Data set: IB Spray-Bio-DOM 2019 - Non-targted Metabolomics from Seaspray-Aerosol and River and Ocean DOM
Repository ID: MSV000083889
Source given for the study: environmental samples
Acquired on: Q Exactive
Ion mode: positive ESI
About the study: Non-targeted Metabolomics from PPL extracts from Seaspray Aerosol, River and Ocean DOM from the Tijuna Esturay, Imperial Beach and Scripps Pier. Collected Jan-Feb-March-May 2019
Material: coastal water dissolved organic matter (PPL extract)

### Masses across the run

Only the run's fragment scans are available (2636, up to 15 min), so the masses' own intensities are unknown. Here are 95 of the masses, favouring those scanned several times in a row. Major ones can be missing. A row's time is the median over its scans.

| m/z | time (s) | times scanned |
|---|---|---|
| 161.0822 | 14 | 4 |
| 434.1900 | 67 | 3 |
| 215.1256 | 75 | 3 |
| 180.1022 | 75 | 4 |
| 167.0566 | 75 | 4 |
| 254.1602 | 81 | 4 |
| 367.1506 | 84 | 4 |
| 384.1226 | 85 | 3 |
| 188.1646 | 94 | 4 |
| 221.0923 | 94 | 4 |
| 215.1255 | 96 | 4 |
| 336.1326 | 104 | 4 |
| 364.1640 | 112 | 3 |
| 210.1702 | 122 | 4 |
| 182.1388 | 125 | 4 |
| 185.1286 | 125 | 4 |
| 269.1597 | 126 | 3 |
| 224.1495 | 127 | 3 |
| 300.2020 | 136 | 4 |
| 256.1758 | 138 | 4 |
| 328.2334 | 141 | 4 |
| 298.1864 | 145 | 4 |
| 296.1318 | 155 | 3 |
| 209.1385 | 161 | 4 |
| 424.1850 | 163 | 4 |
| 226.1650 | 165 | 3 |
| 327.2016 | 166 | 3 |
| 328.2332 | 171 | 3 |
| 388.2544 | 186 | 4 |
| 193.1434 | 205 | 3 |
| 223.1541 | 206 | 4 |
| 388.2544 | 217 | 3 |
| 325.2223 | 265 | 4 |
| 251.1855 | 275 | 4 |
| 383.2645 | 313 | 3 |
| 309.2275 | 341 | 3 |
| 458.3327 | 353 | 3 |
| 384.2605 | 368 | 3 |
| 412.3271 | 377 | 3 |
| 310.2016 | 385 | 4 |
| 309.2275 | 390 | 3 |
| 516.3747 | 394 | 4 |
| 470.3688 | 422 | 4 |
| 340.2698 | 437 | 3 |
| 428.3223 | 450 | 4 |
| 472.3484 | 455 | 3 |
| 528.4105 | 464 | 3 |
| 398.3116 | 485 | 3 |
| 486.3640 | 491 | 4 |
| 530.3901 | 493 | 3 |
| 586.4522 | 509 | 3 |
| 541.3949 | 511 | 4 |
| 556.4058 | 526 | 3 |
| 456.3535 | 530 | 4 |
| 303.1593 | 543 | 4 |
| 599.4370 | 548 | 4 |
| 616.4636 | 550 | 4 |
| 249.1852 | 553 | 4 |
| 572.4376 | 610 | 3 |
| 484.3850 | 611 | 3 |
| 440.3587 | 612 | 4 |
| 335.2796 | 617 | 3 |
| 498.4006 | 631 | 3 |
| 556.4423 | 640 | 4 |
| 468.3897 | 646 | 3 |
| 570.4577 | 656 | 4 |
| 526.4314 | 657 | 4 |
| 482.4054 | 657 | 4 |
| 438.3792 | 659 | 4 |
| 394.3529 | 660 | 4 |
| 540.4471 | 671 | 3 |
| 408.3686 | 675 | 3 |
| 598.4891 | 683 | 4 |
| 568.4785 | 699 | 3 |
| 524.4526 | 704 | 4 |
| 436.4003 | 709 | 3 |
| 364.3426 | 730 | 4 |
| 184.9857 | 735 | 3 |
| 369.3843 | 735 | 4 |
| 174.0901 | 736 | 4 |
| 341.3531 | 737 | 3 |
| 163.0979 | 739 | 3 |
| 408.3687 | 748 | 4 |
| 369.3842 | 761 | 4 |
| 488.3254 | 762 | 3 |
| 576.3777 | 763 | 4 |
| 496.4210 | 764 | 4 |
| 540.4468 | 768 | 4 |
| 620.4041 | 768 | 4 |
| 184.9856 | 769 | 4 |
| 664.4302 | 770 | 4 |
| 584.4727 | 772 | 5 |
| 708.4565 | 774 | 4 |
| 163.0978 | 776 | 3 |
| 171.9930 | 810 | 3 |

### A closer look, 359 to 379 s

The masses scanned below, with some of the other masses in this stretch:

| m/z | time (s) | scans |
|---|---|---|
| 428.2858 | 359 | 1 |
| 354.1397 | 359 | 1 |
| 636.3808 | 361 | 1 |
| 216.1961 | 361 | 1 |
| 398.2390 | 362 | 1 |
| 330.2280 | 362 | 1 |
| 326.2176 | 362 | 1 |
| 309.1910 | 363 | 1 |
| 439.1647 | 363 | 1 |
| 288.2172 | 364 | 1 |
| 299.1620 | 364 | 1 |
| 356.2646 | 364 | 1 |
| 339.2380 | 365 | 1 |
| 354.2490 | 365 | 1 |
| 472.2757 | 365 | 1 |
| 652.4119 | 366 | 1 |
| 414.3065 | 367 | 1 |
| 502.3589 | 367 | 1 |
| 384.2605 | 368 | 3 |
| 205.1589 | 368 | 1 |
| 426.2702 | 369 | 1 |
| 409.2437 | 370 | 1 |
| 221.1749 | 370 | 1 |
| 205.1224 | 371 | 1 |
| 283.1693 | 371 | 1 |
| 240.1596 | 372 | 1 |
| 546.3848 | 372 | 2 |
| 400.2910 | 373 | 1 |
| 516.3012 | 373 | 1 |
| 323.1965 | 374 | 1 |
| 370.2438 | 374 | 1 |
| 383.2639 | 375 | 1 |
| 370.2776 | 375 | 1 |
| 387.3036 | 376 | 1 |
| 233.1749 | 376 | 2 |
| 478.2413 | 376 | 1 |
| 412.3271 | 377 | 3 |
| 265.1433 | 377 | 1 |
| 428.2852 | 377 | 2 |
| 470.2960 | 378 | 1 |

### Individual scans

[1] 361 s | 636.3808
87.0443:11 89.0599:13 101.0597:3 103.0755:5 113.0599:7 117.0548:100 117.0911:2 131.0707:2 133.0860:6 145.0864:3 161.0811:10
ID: [M+NH4]+ of C27H54O15, probably COC(=O)COCCOCCOCCOCCOCCOCCOCCOCCOCCOCCOCCOCCO. (p = 0.72).
Peak assignments:
- m/z 87.0443 C4H7O2+
- m/z 89.0599 C4H9O2+ from *CCOCCO
- m/z 103.0755 C5H11O2+
- m/z 113.0599 C6H9O2+
- m/z 117.0548 C5H9O3+
- m/z 161.0811 C7H13O4+
Structure candidates for C27H54O15 [M+NH4]+, most likely first:
- 0.72 COC(=O)COCCOCCOCCOCCOCCOCCOCCOCCOCCOCCOCCOCCO
- 0.06 O=C(O)CCOCCOCCOCCOCCOCCOCCOCCOCCOCCOCCOCCOCCO
- 0.22 something else

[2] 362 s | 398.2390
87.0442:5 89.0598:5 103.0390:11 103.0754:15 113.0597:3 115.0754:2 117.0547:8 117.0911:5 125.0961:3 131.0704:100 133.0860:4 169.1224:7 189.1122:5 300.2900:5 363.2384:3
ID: C17H36NO9+; most likely C17H32O9 as [M+NH4]+. No structure assigned. (p = 0.73).
Peak assignments:
- m/z 87.0442 C4H7O2+
- m/z 89.0598 C4H9O2+
- m/z 103.0390 C4H7O3+
- m/z 103.0754 C5H11O2+
- m/z 117.0547 C5H9O3+
- m/z 117.0911 C6H13O2+
- m/z 131.0704 C6H11O3+
- m/z 169.1224 C10H17O2+
- m/z 189.1122 C9H17O4+

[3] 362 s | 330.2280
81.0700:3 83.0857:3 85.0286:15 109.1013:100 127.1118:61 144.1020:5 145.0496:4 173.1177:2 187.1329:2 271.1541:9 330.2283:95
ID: Ion formula C17H32NO5+; adduct and structure open. (p = 1.00).
Peak assignments:
- m/z 85.0286 C4H5O2+
- m/z 109.1013 C8H13+
- m/z 127.1118 C8H15O+
- m/z 144.1020 C7H14NO2+
- m/z 271.1541 C14H23O5+ loss of C3H9N
- m/z 330.2283 precursor

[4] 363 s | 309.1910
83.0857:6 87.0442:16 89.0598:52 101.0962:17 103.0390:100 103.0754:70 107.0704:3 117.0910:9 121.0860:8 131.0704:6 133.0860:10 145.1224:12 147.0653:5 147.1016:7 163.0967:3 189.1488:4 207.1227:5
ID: C14H29O7+; most likely C14H28O7 as [M+H]+. No structure assigned. (p = 0.98).
Peak assignments:
- m/z 83.0857 C6H11+
- m/z 87.0442 C4H7O2+
- m/z 89.0598 C4H9O2+
- m/z 101.0962 C6H13O+
- m/z 103.0390 C4H7O3+
- m/z 103.0754 C5H11O2+
- m/z 117.0910 C6H13O2+
- m/z 121.0860 C5H13O3+
- m/z 131.0704 C6H11O3+
- m/z 145.1224 C8H17O2+
- m/z 147.0653 C6H11O4+
- m/z 147.1016 C7H15O3+
- m/z 207.1227 C9H19O5+

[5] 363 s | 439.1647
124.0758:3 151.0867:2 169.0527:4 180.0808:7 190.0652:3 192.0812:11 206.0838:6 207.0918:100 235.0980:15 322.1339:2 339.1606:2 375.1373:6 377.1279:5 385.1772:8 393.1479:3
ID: Tentatively CC(O)CCc1nc(Cl)c(CO)n1Cc1ccc(-c2ccccc2-c2nn[nH]n2)cc1 or a related isomer (C22H23ClN6O2, [M+H]+). (p = 0.52).
Peak assignments:
- m/z 180.0808 C13H10N+
- m/z 192.0812 C14H10N+
- m/z 207.0918 C14H11N2+
- m/z 235.0980 C14H11N4+
- m/z 377.1279 C20H18ClN6+ loss of C2H6O2
- m/z 385.1772 C22H21N6O+
Structure candidates for C22H23ClN6O2 [M+H]+, most likely first:
- 0.32 CC(O)CCc1nc(Cl)c(CO)n1Cc1ccc(-c2ccccc2-c2nn[nH]n2)cc1
- 0.06 CCCC(O)c1nc(Cl)c(CO)n1Cc1ccc(-c2ccccc2-c2nn[nH]n2)cc1
- 0.62 something else

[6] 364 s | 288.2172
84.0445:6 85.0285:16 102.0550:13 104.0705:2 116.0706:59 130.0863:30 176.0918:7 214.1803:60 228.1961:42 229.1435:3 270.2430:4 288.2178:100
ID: Ion formula C15H30NO4+; adduct and structure open. (p = 1.00).
Peak assignments:
- m/z 84.0445 C4H6NO+
- m/z 85.0285 C4H5O2+
- m/z 102.0550 C4H8NO2+
- m/z 116.0706 C5H10NO2+
- m/z 130.0863 C6H12NO2+
- m/z 176.0918 C7H14NO4+
- m/z 214.1803 C12H24NO2+ loss of C3H6O2
- m/z 228.1961 C13H26NO2+ loss of C2H4O2
- m/z 229.1435 C12H21O4+ loss of C3H9N
- m/z 288.2178 precursor

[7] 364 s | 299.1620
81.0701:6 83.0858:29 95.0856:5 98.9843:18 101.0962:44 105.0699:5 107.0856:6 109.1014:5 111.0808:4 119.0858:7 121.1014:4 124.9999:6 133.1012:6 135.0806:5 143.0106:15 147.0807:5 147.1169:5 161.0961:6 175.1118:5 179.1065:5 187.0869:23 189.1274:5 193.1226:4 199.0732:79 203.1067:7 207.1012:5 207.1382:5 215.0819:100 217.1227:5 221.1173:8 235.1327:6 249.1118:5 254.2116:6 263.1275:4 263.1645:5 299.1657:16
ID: Ion formula probably C12H28O6P+. (p = 0.83).
Peak assignments:
- m/z 81.0701 C6H9+
- m/z 83.0858 C6H11+
- m/z 95.0856 C7H11+
- m/z 98.9843 H4O4P+
- m/z 101.0962 C6H13O+
- m/z 105.0699 C8H9+
- m/z 107.0856 C8H11+
- m/z 109.1014 C8H13+
- m/z 111.0808 C7H11O+
- m/z 119.0858 C9H11+
- m/z 121.1014 C9H13+
- m/z 124.9999 C2H6O4P+
- m/z 135.0806 C9H11O+
- m/z 143.0106 C2H8O5P+
- m/z 147.0807 C10H11O+
- m/z 147.1169 C11H15+
- m/z 161.0961 C11H13O+
- m/z 179.1065 C11H15O2+
- m/z 193.1226 C12H17O2+
- m/z 199.0732 C6H16O5P+

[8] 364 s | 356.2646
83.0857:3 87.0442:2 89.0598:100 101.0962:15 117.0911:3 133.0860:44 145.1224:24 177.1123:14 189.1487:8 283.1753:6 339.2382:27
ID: [M+NH4]+ of C16H34O7, probably CCCCOCCOCCOCCOCCOCCOCCO. (p = 0.70).
Peak assignments:
- m/z 89.0598 C4H9O2+ from *CCOCCO
- m/z 101.0962 C6H13O+ from *CCOCCCC
- m/z 145.1224 C8H17O2+ from *CCOCCOCCCC
- m/z 177.1123 C8H17O4+ from *CCOCCOCCOCCO
- m/z 189.1487 C10H21O3+ from *CCOCCOCCOCCCC
- m/z 283.1753 C12H27O7+ from *OCCOCCOCCOCCOCCOCCO
- m/z 339.2382 C16H35O7+ loss of NH3
Structure candidates for C16H34O7 [M+NH4]+, most likely first:
- 0.70 CCCCOCCOCCOCCOCCOCCOCCO
- 0.03 CC(C)COCCOCCOCCOCCOCCOCCO
- 0.27 something else

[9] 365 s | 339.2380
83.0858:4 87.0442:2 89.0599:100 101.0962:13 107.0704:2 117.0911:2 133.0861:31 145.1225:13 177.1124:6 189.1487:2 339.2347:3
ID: Comes out with scan 8, and the two masses fit one molecule, C16H34O7, as [M+NH4]+ there and [M+H]+ here. So this ion is probably C16H35O7+.
Peak assignments:
- m/z 89.0599 C4H9O2+
- m/z 101.0962 C6H13O+
- m/z 145.1225 C8H17O2+
- m/z 177.1124 C8H17O4+
- m/z 339.2347 precursor

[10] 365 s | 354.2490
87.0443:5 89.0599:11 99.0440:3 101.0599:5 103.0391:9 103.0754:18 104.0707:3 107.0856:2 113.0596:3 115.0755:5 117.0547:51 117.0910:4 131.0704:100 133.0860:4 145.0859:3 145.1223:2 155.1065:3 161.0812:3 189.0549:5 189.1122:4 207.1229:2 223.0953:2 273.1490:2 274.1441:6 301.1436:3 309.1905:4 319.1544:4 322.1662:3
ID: C16H36NO7+; most likely C16H32O7 as [M+NH4]+. No structure assigned. (p = 0.76).
Peak assignments:
- m/z 87.0443 C4H7O2+
- m/z 89.0599 C4H9O2+
- m/z 101.0599 C5H9O2+
- m/z 103.0391 C4H7O3+
- m/z 103.0754 C5H11O2+
- m/z 115.0755 C6H11O2+
- m/z 117.0547 C5H9O3+
- m/z 117.0910 C6H13O2+
- m/z 131.0704 C6H11O3+

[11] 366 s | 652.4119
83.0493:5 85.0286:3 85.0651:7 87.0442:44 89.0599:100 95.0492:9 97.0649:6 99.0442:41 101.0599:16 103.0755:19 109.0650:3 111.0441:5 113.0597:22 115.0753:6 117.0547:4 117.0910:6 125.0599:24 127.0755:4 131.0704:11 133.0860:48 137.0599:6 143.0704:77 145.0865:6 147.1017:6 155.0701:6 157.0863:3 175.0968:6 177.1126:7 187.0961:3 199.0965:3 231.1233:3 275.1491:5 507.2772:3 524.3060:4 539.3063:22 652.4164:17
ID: Tentatively HO-PEG14-OH, OCCOCCOCCOCCOCCOCCOCCOCCOCCOCCOCCOCCOCCOCCO or a related isomer (C28H58O15, [M+NH4]+). (p = 0.51).
Peak assignments:
- m/z 83.0493 C5H7O+
- m/z 85.0651 C5H9O+
- m/z 87.0442 C4H7O2+
- m/z 89.0599 C4H9O2+
- m/z 95.0492 C6H7O+
- m/z 97.0649 C6H9O+
- m/z 99.0442 C5H7O2+
- m/z 101.0599 C5H9O2+
- m/z 103.0755 C5H11O2+
- m/z 111.0441 C6H7O2+
- m/z 113.0597 C6H9O2+
- m/z 115.0753 C6H11O2+
- m/z 117.0910 C6H13O2+
- m/z 125.0599 C7H9O2+
- m/z 131.0704 C6H11O3+
- m/z 137.0599 C8H9O2+
- m/z 143.0704 C7H11O3+
- m/z 145.0865 C7H13O3+
- m/z 147.1017 C7H15O3+
- m/z 155.0701 C8H11O3+
- m/z 175.0968 C8H15O4+
- m/z 177.1126 C8H17O4+
- m/z 275.1491 C13H23O6+
- m/z 539.3063 C25H47O12+
- m/z 652.4164 precursor

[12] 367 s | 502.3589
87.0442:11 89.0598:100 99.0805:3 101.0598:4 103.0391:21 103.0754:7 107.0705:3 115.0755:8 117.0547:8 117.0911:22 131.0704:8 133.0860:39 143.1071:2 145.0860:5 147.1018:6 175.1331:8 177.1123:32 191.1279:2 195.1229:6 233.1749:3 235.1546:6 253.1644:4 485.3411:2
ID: C23H52NO10+; most likely C23H48O10 as [M+NH4]+. No structure assigned. (p = 0.88).
Peak assignments:
- m/z 87.0442 C4H7O2+
- m/z 89.0598 C4H9O2+
- m/z 103.0391 C4H7O3+
- m/z 103.0754 C5H11O2+
- m/z 115.0755 C6H11O2+
- m/z 117.0547 C5H9O3+
- m/z 117.0911 C6H13O2+
- m/z 131.0704 C6H11O3+
- m/z 145.0860 C7H13O3+
- m/z 147.1018 C7H15O3+
- m/z 175.1331 C9H19O3+
- m/z 177.1123 C8H17O4+
- m/z 195.1229 C8H19O5+
- m/z 235.1546 C11H23O5+
Structure candidates for C23H48O10 [M+NH4]+, most likely first:
- 0.09 CC(CO)OCC(C)OCC(C)OCC(C)OCC(C)OCCOCCOCCOCCO (in silico)
- 0.08 CC(O)COC(C)COC(C)COC(C)COC(C)COCCOCCOCCOCCO (in silico)
- 0.83 something else

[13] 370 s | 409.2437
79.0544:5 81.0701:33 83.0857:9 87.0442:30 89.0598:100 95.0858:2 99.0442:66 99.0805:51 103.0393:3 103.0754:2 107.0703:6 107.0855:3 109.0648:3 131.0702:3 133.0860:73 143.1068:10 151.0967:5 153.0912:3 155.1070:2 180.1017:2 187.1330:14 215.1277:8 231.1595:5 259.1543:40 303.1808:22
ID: C19H37O9+; most likely C19H36O9 as [M+H]+. No structure assigned. (p = 0.80).
Peak assignments:
- m/z 79.0544 C6H7+
- m/z 81.0701 C6H9+
- m/z 83.0857 C6H11+
- m/z 87.0442 C4H7O2+
- m/z 89.0598 C4H9O2+
- m/z 99.0442 C5H7O2+
- m/z 99.0805 C6H11O+
- m/z 107.0703 C4H11O3+
- m/z 143.1068 C8H15O2+
- m/z 151.0967 C6H15O4+
- m/z 187.1330 C10H19O3+
- m/z 215.1277 C11H19O4+
- m/z 231.1595 C12H23O4+
- m/z 259.1543 C13H23O5+
- m/z 303.1808 C15H27O6+

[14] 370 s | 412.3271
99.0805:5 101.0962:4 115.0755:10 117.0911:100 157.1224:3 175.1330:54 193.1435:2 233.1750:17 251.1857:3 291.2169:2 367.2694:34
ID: Ion formula probably C20H46NO7+. (p = 0.59).
Peak assignments:
- m/z 99.0805 C6H11O+
- m/z 115.0755 C6H11O2+
- m/z 117.0911 C6H13O2+
- m/z 175.1330 C9H19O3+
- m/z 367.2694 C18H39O7+ loss of C2H7N
Structure candidates for C20H42O7 [M+NH4]+, most likely first:
- 0.32 CCOCC(C)OCC(C)OCC(C)OCC(C)OCC(C)OCC(C)O
- 0.15 CCOC(C)COC(C)COC(C)COC(C)COC(C)COC(C)CO
- 0.53 something else

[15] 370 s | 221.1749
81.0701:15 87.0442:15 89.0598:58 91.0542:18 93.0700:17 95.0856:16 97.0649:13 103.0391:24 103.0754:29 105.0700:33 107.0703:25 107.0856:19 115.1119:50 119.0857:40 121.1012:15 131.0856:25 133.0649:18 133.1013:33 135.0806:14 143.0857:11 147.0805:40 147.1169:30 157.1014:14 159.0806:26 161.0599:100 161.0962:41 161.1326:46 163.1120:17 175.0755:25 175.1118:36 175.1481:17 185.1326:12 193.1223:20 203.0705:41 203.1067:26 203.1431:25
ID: C11H25O4+; most likely C11H24O4 as [M+H]+. No structure assigned.

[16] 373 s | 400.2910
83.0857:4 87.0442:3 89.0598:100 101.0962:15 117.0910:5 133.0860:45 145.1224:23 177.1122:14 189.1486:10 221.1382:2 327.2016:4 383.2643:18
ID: [M+NH4]+ of C18H38O8, probably CCCCOCCOCCOCCOCCOCCOCCOCCO. (p = 0.72).
Peak assignments:
- m/z 83.0857 C6H11+
- m/z 89.0598 C4H9O2+ from *CCOCCO
- m/z 101.0962 C6H13O+ from *CCOCCCC
- m/z 117.0910 C6H13O2+ from *OCCOCCCC
- m/z 145.1224 C8H17O2+ from *CCOCCOCCCC
- m/z 177.1122 C8H17O4+ from *CCOCCOCCOCCO
- m/z 189.1486 C10H21O3+ from *CCOCCOCCOCCCC
- m/z 383.2643 C18H39O8+ loss of NH3
Structure candidates for C18H38O8 [M+NH4]+, most likely first:
- 0.72 CCCCOCCOCCOCCOCCOCCOCCOCCO
- 0.28 something else

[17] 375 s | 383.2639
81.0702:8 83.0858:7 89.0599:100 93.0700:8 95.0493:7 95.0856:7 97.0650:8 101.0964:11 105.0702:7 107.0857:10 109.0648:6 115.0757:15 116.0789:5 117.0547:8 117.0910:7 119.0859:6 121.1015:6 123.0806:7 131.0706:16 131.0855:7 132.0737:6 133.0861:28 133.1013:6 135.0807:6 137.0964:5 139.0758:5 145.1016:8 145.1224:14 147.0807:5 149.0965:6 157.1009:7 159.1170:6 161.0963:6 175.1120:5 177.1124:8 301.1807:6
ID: Elutes with scan 16, and together they fit one molecule, C18H38O8, as [M+NH4]+ there and [M+H]+ here. Tentatively CCCCOCCOCCOCCOCCOCCOCCOCCO or a related isomer (C18H38O8, [M+H]+). (p = 0.50).
Peak assignments:
- m/z 81.0702 C6H9+
- m/z 83.0858 C6H11+
- m/z 89.0599 C4H9O2+
- m/z 93.0700 C7H9+
- m/z 95.0493 C6H7O+
- m/z 95.0856 C7H11+
- m/z 97.0650 C6H9O+
- m/z 101.0964 C6H13O+
- m/z 105.0702 C8H9+
- m/z 107.0857 C8H11+
- m/z 109.0648 C7H9O+
- m/z 115.0757 C6H11O2+
- m/z 117.0547 C5H9O3+
- m/z 117.0910 C6H13O2+
- m/z 119.0859 C9H11+
- m/z 121.1015 C9H13+
- m/z 123.0806 C8H11O+
- m/z 131.0706 C6H11O3+
- m/z 131.0855 C10H11+
- m/z 135.0807 C9H11O+
- m/z 137.0964 C9H13O+
- m/z 139.0758 C8H11O2+
- m/z 145.1016 C11H13+
- m/z 145.1224 C8H17O2+
- m/z 147.0807 C10H11O+
- m/z 149.0965 C10H13O+
- m/z 157.1009 C12H13+
- m/z 159.1170 C12H15+
- m/z 161.0963 C11H13O+
- m/z 175.1120 C12H15O+
- m/z 177.1124 C8H17O4+
Structure candidates for C18H38O8 [M+H]+, most likely first:
- 0.18 CCCCOCCOCCOCCOCCOCCOCCOCCO
- 0.82 something else

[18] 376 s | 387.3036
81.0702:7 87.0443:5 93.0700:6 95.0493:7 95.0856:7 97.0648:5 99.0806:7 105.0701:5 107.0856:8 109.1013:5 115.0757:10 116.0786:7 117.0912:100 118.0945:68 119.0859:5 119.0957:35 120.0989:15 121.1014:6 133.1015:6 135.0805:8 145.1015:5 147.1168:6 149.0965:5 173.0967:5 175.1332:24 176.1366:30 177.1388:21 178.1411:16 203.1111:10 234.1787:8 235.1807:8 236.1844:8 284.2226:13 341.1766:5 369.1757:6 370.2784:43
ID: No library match. No formula scored well. Small ions: 147.1168 C11H15+, 145.1015 C11H13+, 135.0805 C9H11O+, 117.0912 C6H13O2+, 115.0757 C6H11O2+, 107.0856 C8H11+, 105.0701 C8H9+, 99.0806 C6H11O+, 95.0856 C7H11+, 95.0493 C6H7O+, 93.0700 C7H9+, 87.0443 C4H7O2+, 81.0702 C6H9+.

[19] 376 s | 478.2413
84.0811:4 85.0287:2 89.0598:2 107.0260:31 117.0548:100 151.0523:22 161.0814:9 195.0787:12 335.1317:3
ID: Tentatively COC(=O)COCCOCCOCCOCCOCCOCCOCCOCCCl (C19H37ClO10, [M+NH4]+). (p = 0.63).
Peak assignments:
- m/z 107.0260 C4H8ClO+
- m/z 117.0548 C5H9O3+
- m/z 151.0523 C6H12ClO2+
- m/z 161.0814 C7H13O4+
- m/z 195.0787 C8H16ClO3+
Structure candidates for C19H37ClO10 [M+NH4]+, most likely first:
- 0.63 COC(=O)COCCOCCOCCOCCOCCOCCOCCOCCCl
- 0.37 something else

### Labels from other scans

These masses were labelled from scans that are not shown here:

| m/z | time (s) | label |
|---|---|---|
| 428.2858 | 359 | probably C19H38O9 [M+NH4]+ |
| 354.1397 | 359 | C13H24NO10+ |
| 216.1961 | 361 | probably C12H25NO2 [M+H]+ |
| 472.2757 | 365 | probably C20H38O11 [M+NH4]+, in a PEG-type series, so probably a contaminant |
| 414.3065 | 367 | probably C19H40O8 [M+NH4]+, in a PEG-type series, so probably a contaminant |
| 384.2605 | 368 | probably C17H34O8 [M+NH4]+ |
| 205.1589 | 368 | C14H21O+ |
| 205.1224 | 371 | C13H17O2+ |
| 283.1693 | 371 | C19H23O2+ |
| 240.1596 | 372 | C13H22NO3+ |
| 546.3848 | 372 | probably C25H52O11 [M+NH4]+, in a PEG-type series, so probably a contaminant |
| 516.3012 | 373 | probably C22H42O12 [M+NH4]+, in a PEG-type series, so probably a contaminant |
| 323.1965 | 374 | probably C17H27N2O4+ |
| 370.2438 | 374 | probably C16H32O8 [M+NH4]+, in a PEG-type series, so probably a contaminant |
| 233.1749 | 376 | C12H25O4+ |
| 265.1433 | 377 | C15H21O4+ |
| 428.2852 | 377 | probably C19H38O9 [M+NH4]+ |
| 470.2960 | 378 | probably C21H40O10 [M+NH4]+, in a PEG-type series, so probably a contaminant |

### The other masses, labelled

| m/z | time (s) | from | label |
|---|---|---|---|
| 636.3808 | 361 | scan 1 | likely COC(=O)COCCOCCOCCOCCOCCOCCOCCOCCOCCOCCOCCOCCO, C27H54O15 [M+NH4]+, usually a lab contaminant |
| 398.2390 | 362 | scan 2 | probably C17H32O9 [M+NH4]+ |
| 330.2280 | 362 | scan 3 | C17H32NO5+ |
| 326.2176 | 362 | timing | probably [M+NH4]+ of the molecule that gives 309.1910 (C14H28O7) |
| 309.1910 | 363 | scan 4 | probably C14H28O7 [M+H]+ |
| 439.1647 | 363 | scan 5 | tentatively CC(O)CCc1nc(Cl)c(CO)n1Cc1ccc(-c2ccccc2-c2nn[nH]n2)cc1 or an isomer, C22H23ClN6O2 [M+H]+ |
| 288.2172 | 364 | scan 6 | C15H30NO4+ |
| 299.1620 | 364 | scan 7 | tentatively C12H28O6P+ |
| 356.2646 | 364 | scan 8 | likely CCCCOCCOCCOCCOCCOCCOCCO, C16H34O7 [M+NH4]+, usually a lab contaminant |
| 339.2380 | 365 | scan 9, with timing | probably [M+H]+ of the molecule that gives 356.2646 (likely CCCCOCCOCCOCCOCCOCCOCCO), usually a lab contaminant |
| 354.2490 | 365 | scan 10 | probably C16H32O7 [M+NH4]+, in a PEG-type series, so probably a contaminant |
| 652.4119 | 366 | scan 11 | tentatively HO-PEG14-OH or an isomer, C28H58O15 [M+NH4]+, usually a lab contaminant |
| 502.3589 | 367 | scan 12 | probably C23H48O10 [M+NH4]+, in a PEG-type series, so probably a contaminant |
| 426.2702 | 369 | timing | probably [M+NH4]+ of the molecule that gives 409.2437 (C19H36O9) |
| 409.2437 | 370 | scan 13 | probably C19H36O9 [M+H]+ |
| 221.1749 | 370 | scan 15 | probably C11H24O4 [M+H]+ |
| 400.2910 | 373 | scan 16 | likely CCCCOCCOCCOCCOCCOCCOCCOCCO, C18H38O8 [M+NH4]+, usually a lab contaminant |
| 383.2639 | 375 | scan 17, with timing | probably [M+H]+ of the molecule that gives 400.2910 (likely CCCCOCCOCCOCCOCCOCCOCCOCCO), usually a lab contaminant |
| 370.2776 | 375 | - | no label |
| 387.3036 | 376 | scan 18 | no label |
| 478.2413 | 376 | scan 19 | tentatively COC(=O)COCCOCCOCCOCCOCCOCCOCCOCCCl, C19H37ClO10 [M+NH4]+, usually a lab contaminant |
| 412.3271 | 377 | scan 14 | tentatively C20H46NO7+ |

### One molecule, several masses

- At 363 s, 2 masses probably come from one molecule, C14H28O7: 309.1910 [M+H]+ and 326.2176 [M+NH4]+.
- At 364 s, 2 masses probably come from one molecule, likely CCCCOCCOCCOCCOCCOCCOCCO (C16H34O7), usually a lab contaminant: 356.2646 [M+NH4]+ and 339.2380 [M+H]+.
- At 370 s, 2 masses probably come from one molecule, C19H36O9: 409.2437 [M+H]+ and 426.2702 [M+NH4]+.
- At 373 s, 2 masses probably come from one molecule, likely CCCCOCCOCCOCCOCCOCCOCCOCCO (C18H38O8), usually a lab contaminant: 400.2910 [M+NH4]+ and 383.2639 [M+H]+.